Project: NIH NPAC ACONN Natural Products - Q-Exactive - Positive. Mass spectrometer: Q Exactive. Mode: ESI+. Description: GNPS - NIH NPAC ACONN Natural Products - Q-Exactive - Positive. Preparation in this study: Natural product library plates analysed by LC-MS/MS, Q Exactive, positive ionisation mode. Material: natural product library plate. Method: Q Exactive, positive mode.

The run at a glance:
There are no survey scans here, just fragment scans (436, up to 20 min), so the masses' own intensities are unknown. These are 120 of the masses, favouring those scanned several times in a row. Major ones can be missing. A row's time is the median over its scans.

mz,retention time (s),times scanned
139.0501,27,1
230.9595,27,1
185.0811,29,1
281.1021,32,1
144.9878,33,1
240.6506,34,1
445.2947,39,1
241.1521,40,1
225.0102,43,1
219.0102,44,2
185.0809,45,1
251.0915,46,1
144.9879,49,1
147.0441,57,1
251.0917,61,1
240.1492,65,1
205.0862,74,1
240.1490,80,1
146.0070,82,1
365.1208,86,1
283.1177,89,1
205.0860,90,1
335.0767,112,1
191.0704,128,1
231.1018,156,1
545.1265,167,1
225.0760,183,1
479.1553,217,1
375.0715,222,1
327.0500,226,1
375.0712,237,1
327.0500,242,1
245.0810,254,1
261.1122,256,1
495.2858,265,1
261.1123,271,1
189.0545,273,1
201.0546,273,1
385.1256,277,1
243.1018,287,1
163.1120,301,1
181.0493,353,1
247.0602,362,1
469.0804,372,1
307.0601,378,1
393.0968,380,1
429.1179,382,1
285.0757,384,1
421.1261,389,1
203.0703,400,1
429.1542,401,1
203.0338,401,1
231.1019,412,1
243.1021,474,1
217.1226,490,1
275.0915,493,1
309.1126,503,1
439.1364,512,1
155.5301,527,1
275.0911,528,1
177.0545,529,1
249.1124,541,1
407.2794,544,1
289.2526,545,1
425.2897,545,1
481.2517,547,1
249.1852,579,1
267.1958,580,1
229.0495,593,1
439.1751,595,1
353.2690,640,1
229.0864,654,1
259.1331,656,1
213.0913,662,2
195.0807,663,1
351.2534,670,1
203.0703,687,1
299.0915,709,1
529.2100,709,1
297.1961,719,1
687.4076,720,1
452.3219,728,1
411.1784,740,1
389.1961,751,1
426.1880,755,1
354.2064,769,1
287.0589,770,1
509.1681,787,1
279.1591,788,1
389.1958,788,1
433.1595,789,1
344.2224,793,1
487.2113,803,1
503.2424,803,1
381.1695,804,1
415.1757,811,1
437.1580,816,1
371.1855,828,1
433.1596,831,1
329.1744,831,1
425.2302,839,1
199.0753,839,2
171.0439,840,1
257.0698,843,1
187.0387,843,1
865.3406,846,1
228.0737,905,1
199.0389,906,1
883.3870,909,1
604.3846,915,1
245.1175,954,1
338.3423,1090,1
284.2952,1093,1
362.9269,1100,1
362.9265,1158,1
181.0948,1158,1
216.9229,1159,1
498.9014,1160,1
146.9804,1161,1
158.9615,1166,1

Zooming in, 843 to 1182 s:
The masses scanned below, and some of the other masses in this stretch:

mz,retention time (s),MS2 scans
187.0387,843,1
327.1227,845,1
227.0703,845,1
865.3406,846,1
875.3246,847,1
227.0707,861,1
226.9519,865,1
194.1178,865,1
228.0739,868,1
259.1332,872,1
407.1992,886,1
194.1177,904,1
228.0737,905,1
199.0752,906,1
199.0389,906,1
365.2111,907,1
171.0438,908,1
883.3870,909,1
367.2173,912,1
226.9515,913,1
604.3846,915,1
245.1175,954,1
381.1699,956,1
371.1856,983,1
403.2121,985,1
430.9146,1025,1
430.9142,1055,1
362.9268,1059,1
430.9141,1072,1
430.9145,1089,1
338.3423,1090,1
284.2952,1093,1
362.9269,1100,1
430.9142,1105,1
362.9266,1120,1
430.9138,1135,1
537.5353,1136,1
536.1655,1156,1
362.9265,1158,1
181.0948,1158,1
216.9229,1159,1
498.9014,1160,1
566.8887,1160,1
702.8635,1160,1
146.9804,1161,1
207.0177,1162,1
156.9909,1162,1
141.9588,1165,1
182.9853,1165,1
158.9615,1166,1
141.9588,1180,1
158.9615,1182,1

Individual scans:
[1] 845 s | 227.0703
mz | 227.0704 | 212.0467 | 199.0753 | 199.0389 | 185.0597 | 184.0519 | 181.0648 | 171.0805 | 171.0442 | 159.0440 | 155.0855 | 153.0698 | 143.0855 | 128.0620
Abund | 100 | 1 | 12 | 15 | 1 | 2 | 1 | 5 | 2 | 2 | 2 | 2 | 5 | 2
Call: The ion is C14H11O3+. Likely class: Coumarins and derivatives.
Peaks: m/z 128.0620 C10H8+• | m/z 143.0855 C11H11+ (C3O3 lost) | m/z 153.0698 C12H9+ (C2H2O3 lost) | m/z 155.0855 C12H11+ (C2O3 lost) | m/z 159.0440 C10H7O2+ (C4H4O lost) | m/z 171.0442 C11H7O2+ (C3H4O lost) | m/z 171.0805 C12H11O+ (C2O2 lost) | m/z 181.0648 C13H9O+ (CH2O2 lost) | m/z 184.0519 C12H8O2+• | m/z 185.0597 C12H9O2+ (C2H2O lost) | m/z 199.0389 C12H7O3+ (C2H4 lost) | m/z 199.0753 C13H11O2+ (CO lost) | m/z 227.0704 C14H11O3+ (precursor)

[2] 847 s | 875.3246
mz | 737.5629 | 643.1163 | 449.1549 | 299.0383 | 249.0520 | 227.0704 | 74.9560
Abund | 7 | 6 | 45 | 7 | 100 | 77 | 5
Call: The ion is C48H52NaO14+. Likely class: Coumarins and derivatives.
Peaks: m/z 227.0704 C14H11O3+ | m/z 249.0520 C14H10NaO3+ | m/z 299.0383 C10H12NaO9+ | m/z 449.1549 C33H21O2+
Candidates for C24H26O7 [2M+Na]+, with the chance of each: Archangelicine, CC=C(C)C(=O)OC1c2c(ccc3ccc(=O)oc23)OC1C(C)(C)OC(=O)C(C)=CC: 0.11 | 3'-Angeloyloxy-4'-senecioyloxy-2',3'-dihydrooroselol, CC=C(C)C(=O)OC1c2c(ccc3ccc(=O)oc23)OC1C(C)(C)OC(=O)C=C(C)C: 0.07 | Edulisin II, CC(C)=CC(=O)OC1c2c(ccc3ccc(=O)oc23)OC1C(C)(C)OC(=O)C=C(C)C: 0.05 | none of these: 0.77

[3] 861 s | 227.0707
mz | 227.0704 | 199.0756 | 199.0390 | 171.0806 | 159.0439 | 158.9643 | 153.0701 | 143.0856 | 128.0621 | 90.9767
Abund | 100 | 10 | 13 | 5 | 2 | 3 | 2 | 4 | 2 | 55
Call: The ion is C14H11O3+.

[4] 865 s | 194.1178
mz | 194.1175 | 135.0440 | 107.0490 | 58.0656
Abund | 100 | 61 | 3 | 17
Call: [M]+ of C11H16NO2; best candidate, uncertain: (4-carboxyphenyl)methyl-trimethylazanium, C[N+](C)(C)Cc1ccc(C(=O)O)cc1.
Peaks: m/z 58.0656 C3H8N+ | m/z 107.0490 C7H7O+ (C4H9NO lost) | m/z 135.0440 C8H7O2+ (C3H9N lost) | m/z 194.1175 C11H16NO2+ (precursor)
Candidates for C11H16NO2 [M]+, with the chance of each: (4-carboxyphenyl)methyl-trimethylazanium, C[N+](C)(C)Cc1ccc(C(=O)O)cc1: 0.58 | (3-carboxyphenyl)methyl-trimethylazanium, C[N+](C)(C)Cc1cccc(C(=O)O)c1: 0.06 | none of these: 0.36

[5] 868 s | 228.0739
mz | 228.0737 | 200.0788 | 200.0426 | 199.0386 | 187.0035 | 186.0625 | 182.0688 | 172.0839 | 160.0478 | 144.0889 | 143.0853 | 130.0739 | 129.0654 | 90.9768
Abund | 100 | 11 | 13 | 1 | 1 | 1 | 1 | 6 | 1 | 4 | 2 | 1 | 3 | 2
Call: The ion is C14H11O3+. What was isolated is the M+1 isotope of that ion.

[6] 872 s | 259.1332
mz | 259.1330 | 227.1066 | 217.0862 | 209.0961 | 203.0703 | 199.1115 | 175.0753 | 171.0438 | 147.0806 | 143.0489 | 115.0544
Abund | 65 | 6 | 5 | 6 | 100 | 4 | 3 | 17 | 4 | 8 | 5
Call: The ion is C16H19O3+.
Peaks: m/z 115.0544 C9H7+ | m/z 143.0489 C10H7O+ | m/z 171.0438 C11H7O2+ (C5H12O lost) | m/z 199.1115 C14H15O+ (C2H4O2 lost) | m/z 203.0703 C12H11O3+ (C4H8 lost) | m/z 209.0961 C15H13O+ | m/z 217.0862 C13H13O3+ (C3H6 lost) | m/z 227.1066 C15H15O2+ (CH4O lost) | m/z 259.1330 C16H19O3+ (precursor)

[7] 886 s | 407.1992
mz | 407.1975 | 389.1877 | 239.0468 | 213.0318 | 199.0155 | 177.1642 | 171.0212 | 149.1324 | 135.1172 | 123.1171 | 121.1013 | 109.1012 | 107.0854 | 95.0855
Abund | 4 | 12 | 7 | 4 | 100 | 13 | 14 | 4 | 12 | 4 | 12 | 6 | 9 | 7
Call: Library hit: Ilicicolin C; C23H31ClO4; [M+H]+; CC(=CCc1c(O)c(Cl)c(C)c(C=O)c1O)CCC1(C)C(C)CCC(=O)C1C. (Organic oxygen compounds / Organooxygen compounds).
Peaks: m/z 95.0855 C7H11+ | m/z 107.0854 C8H11+ | m/z 109.1012 C8H13+ | m/z 121.1013 C9H13+ | m/z 123.1171 C9H15+ | m/z 135.1172 C10H15+ | m/z 149.1324 C11H17+ | m/z 171.0212 C8H8ClO2+ | m/z 177.1642 C13H21+ | m/z 199.0155 C9H8ClO3+ from *Cc1c(O)c(Cl)c(C)c(C=O)c1O | m/z 213.0318 C10H10ClO3+ | m/z 239.0468 C12H12ClO3+ from *C(C)=CCc1c(O)c(Cl)c(C)c(C=O)c1O | m/z 389.1877 C23H30ClO3+ (H2O lost) | m/z 407.1975 C23H32ClO4+ (precursor)

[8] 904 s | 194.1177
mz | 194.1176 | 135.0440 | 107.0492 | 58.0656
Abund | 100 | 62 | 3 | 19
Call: [M]+ of C11H16NO2; best candidate, uncertain: (4-carboxyphenyl)methyl-trimethylazanium, C[N+](C)(C)Cc1ccc(C(=O)O)cc1.
Peaks: m/z 58.0656 C3H8N+ | m/z 107.0492 C7H7O+ (C4H9NO lost) | m/z 135.0440 C8H7O2+ (C3H9N lost) | m/z 194.1176 C11H16NO2+ (precursor)
Candidates for C11H16NO2 [M]+, with the chance of each: (4-carboxyphenyl)methyl-trimethylazanium, C[N+](C)(C)Cc1ccc(C(=O)O)cc1: 0.58 | (3-carboxyphenyl)methyl-trimethylazanium, C[N+](C)(C)Cc1cccc(C(=O)O)c1: 0.06 | none of these: 0.36

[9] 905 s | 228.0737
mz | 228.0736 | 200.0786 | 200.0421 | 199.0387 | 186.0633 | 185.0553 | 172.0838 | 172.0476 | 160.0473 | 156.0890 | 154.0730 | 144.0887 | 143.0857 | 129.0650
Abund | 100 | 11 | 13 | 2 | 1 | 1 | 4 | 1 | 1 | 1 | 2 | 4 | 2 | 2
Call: The ion is C14H11O3+. What was isolated is the M+1 isotope of that ion.

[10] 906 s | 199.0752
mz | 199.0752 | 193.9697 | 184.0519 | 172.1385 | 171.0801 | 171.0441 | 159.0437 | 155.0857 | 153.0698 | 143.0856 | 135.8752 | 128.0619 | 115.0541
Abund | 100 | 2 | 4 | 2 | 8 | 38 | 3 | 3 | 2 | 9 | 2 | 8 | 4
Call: The ion is C13H11O2+.
Peaks: m/z 115.0541 C9H7+ (C4H4O2 lost) | m/z 128.0619 C10H8+• | m/z 143.0856 C11H11+ (C2O2 lost) | m/z 153.0698 C12H9+ (CH2O2 lost) | m/z 155.0857 C12H11+ (CO2 lost) | m/z 159.0437 C10H7O2+ (C3H4 lost) | m/z 171.0441 C11H7O2+ (C2H4 lost) | m/z 171.0801 C12H11O+ (CO lost) | m/z 199.0752 C13H11O2+ (precursor)

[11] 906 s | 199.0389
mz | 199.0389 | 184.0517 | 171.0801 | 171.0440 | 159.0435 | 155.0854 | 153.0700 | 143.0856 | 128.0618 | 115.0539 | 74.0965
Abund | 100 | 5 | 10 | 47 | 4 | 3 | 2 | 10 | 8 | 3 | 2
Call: Ion formula probably C12H7O3+.
Peaks: m/z 115.0539 C9H7+ (C3O3 lost) | m/z 171.0440 C11H7O2+ (CO lost) | m/z 199.0389 C12H7O3+ (precursor)
Candidates for C12H6O3 [M+H]+, with the chance of each: Naphtho[1,2-b]furan-4,5-dione, O=C1C(=O)c2ccoc2-c2ccccc21: 0.07 | dibenzofuran-1,2-dione, O=C1C=Cc2oc3ccccc3c2C1=O: 0.06 | benzo[e][1]benzofuran-4,5-dione, O=C1C(=O)c2occc2-c2ccccc21: 0.05 | 1,8-Naphthalic anhydride, O=C1OC(=O)c2cccc3cccc1c23: 0.04 | benzo[f][1]benzofuran-2,3-dione, O=C1Oc2cc3ccccc3cc2C1=O: 0.03 | none of these: 0.75

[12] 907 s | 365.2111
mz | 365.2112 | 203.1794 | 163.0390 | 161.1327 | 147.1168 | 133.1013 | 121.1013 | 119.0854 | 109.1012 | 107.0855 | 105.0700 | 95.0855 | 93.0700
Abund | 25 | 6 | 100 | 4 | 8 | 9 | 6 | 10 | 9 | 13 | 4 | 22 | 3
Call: The ion is C24H29O3+. Likely class: Coumarins and derivatives.
Peaks: m/z 95.0855 C7H11+ | m/z 105.0700 C8H9+ | m/z 107.0855 C8H11+ | m/z 109.1012 C8H13+ | m/z 119.0854 C9H11+ | m/z 121.1013 C9H13+ | m/z 133.1013 C10H13+ | m/z 147.1168 C11H15+ | m/z 163.0390 C9H7O3+ | m/z 203.1794 C15H23+ | m/z 365.2112 C24H29O3+ (precursor)

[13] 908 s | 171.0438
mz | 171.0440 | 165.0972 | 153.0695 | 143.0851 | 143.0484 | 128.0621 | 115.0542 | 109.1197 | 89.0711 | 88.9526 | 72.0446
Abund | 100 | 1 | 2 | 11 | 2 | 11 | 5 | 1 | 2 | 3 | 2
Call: The ion is C11H7O2+. May be an in-source fragment.

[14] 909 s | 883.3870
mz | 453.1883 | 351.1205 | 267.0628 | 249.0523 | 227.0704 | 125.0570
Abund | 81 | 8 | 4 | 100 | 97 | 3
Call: The ion is C48H60NaO14+. Likely class: Coumarins and derivatives.
Peaks: m/z 227.0704 C14H11O3+ | m/z 249.0523 C14H10NaO3+ | m/z 267.0628 C14H12NaO4+ | m/z 351.1205 C19H20NaO5+ | m/z 453.1883 C24H30NaO7+

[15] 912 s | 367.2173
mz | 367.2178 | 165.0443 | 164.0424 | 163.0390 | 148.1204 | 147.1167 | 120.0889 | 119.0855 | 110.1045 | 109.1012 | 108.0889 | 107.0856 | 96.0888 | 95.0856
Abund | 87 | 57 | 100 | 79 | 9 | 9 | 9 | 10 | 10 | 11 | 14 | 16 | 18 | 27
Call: Fragments with one fitting formula: 147.1167 C11H15+, 119.0855 C9H11+, 109.1012 C8H13+, 107.0856 C8H11+, 95.0856 C7H11+. No formula scored well. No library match.

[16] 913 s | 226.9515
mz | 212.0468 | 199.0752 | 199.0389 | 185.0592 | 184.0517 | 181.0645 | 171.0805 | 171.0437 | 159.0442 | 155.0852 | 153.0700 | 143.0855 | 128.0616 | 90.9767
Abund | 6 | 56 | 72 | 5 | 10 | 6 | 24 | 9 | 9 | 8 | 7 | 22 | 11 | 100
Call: No formula scored well. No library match.

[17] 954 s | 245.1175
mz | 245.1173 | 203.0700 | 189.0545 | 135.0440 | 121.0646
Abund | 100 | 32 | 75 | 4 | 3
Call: The ion is C15H17O3+. Likely class: Coumarins and derivatives.
Peaks: m/z 135.0440 C8H7O2+ | m/z 189.0545 C11H9O3+ (C4H8 lost) | m/z 203.0700 C12H11O3+ (C3H6 lost) | m/z 245.1173 C15H17O3+ (precursor)

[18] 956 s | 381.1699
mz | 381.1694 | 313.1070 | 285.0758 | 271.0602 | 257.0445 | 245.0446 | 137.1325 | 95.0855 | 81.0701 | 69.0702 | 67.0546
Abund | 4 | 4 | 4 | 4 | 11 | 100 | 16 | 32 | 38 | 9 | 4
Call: C23H24O5, seen as [M+H]+. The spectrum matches 7-[(2E)-3,7-dimethylocta-2,6-dienoxy]-1,3-dihydroxyxanthen-9-one, CC(C)=CCCC(C)=CCOc1ccc2oc3cc(O)cc(O)c3c(=O)c2c1 (MSI level 2). Belongs to Organoheterocyclic compounds / Benzopyrans.
Peaks: m/z 67.0546 C5H7+ | m/z 69.0702 C5H9+ from *CC=C(C)C | m/z 81.0701 C6H9+ | m/z 95.0855 C7H11+ | m/z 137.1325 C10H17+ from *CC=C(C)CCC=C(C)C | m/z 245.0446 C13H9O5+ from *Oc1ccc2oc3cc(O)cc(O)c3c(=O)c2c1 | m/z 257.0445 C14H9O5+ from *COc1ccc2oc3cc(O)cc(O)c3c(=O)c2c1 | m/z 271.0602 C15H11O5+ | m/z 285.0758 C16H13O5+ (C7H12 lost) | m/z 313.1070 C18H17O5+ from *CC(C)=CCOc1ccc2oc3cc(O)cc(O)c3c(=O)c2c1 | m/z 381.1694 C23H25O5+ (precursor)

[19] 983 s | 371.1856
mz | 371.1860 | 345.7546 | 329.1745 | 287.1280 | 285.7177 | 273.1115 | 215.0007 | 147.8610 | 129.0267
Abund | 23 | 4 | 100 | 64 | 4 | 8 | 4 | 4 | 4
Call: Likely formula C22H26O5 ([M+H]+, ion C22H27O5+).
Peaks: m/z 273.1115 C16H17O4+ (C6H10O lost) | m/z 287.1280 C17H19O4+ (C5H8O lost) | m/z 329.1745 C20H25O4+ (C2H2O lost) | m/z 371.1860 C22H27O5+ (precursor)

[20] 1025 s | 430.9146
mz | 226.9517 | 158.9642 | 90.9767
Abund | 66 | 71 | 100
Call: Likely salt cluster ion.

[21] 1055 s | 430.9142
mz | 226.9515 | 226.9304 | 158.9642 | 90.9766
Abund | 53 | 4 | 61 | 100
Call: Likely salt cluster ion.

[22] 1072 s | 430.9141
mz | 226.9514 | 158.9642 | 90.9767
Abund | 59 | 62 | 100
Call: Likely salt cluster ion.

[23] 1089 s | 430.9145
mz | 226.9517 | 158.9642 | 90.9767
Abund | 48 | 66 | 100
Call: Likely salt cluster ion.

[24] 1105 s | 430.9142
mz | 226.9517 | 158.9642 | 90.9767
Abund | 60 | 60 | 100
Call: Likely salt cluster ion.

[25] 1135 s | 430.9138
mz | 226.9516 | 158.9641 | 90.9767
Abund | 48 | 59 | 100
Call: Likely salt cluster ion.

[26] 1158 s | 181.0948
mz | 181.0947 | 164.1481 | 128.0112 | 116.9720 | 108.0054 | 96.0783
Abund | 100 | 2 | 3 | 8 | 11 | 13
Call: Likely formula C7H14N2O2 ([M+Na]+, ion C7H14N2NaO2+).
Peaks: m/z 96.0783 C4H11NNa+ (C3H3NO2 lost) | m/z 108.0054 C3H3NNaO2+ (C4H11N lost) | m/z 181.0947 C7H14N2NaO2+ (precursor)
Candidates for C7H14N2O2 [M+Na]+, with the chance of each: N-(diethylcarbamoyl)acetamide, CCN(CC)C(=O)NC(C)=O: 0.30 | none of these: 0.70

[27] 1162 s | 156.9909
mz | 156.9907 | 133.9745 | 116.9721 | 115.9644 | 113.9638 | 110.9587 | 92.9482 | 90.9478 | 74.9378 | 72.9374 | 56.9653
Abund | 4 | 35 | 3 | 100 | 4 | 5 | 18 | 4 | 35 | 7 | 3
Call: Likely inorganic or metal-containing ion.

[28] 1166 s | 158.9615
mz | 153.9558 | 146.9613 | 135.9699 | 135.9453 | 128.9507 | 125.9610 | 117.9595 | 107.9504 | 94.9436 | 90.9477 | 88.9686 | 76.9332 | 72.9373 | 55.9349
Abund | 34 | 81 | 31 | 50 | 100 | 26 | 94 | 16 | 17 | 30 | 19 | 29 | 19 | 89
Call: Likely salt cluster ion.

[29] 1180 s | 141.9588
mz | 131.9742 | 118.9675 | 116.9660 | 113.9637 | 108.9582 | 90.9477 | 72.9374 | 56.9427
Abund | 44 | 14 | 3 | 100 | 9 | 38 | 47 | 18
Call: Likely inorganic or metal-containing ion.

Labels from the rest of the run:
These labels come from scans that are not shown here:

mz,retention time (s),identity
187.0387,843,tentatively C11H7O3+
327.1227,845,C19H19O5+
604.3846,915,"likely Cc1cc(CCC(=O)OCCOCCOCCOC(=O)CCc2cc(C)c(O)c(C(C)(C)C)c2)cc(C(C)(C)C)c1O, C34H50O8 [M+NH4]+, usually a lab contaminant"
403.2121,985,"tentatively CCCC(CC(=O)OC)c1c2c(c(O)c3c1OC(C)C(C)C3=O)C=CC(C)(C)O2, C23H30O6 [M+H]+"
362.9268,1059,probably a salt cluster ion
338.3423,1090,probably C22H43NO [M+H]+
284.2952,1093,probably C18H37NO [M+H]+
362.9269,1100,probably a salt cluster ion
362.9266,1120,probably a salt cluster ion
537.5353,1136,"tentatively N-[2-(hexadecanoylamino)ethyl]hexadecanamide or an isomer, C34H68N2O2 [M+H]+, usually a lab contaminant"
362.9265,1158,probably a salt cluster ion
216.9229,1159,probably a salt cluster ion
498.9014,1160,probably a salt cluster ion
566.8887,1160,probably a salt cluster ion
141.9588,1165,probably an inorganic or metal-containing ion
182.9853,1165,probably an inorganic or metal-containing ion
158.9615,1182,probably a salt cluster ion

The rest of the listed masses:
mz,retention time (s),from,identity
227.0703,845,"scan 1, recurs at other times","C14H11O3+ (perhaps background, or a peak's tail)"
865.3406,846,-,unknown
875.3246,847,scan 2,C48H52NaO14+
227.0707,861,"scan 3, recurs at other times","probably C14H11O3+ (perhaps background, or a peak's tail)"
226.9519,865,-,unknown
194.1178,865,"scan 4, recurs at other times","tentatively (4-carboxyphenyl)methyl-trimethylazanium, C11H16NO2 [M]+, usually a lab contaminant (perhaps background, or a peak's tail)"
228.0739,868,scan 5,perhaps an isotope peak of C14H11O3+
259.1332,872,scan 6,C16H19O3+
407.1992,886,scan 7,"putatively Ilicicolin C, C23H31ClO4 [M+H]+"
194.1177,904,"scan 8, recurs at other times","tentatively (4-carboxyphenyl)methyl-trimethylazanium, C11H16NO2 [M]+, usually a lab contaminant (perhaps background, or a peak's tail)"
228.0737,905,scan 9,perhaps an isotope peak of C14H11O3+
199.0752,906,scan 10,C13H11O2+
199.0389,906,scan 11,tentatively C12H7O3+
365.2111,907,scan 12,C24H29O3+
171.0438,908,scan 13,probably C11H7O2+
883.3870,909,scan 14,C48H60NaO14+
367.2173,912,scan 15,unknown
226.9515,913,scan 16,unknown
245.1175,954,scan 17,C15H17O3+
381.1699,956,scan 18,"putatively 7-[(2E)-3,7-dimethylocta-2,6-dienoxy]-1,3-dihydroxyxanthen-9-one, C23H24O5 [M+H]+"
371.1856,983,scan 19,probably C22H26O5 [M+H]+
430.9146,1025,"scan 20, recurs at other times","probably a salt cluster ion (perhaps background, or a peak's tail)"
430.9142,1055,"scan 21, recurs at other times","probably a salt cluster ion (perhaps background, or a peak's tail)"
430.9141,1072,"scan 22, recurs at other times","probably a salt cluster ion (perhaps background, or a peak's tail)"
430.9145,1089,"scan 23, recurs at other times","probably a salt cluster ion (perhaps background, or a peak's tail)"
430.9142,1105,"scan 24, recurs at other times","probably a salt cluster ion (perhaps background, or a peak's tail)"
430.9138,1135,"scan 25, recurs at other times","probably a salt cluster ion (perhaps background, or a peak's tail)"
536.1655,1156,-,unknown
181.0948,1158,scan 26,probably C7H14N2O2 [M+Na]+
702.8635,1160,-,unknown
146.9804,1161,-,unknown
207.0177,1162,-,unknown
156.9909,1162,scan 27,probably an inorganic or metal-containing ion
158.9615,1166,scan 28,probably a salt cluster ion
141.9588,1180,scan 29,probably an inorganic or metal-containing ion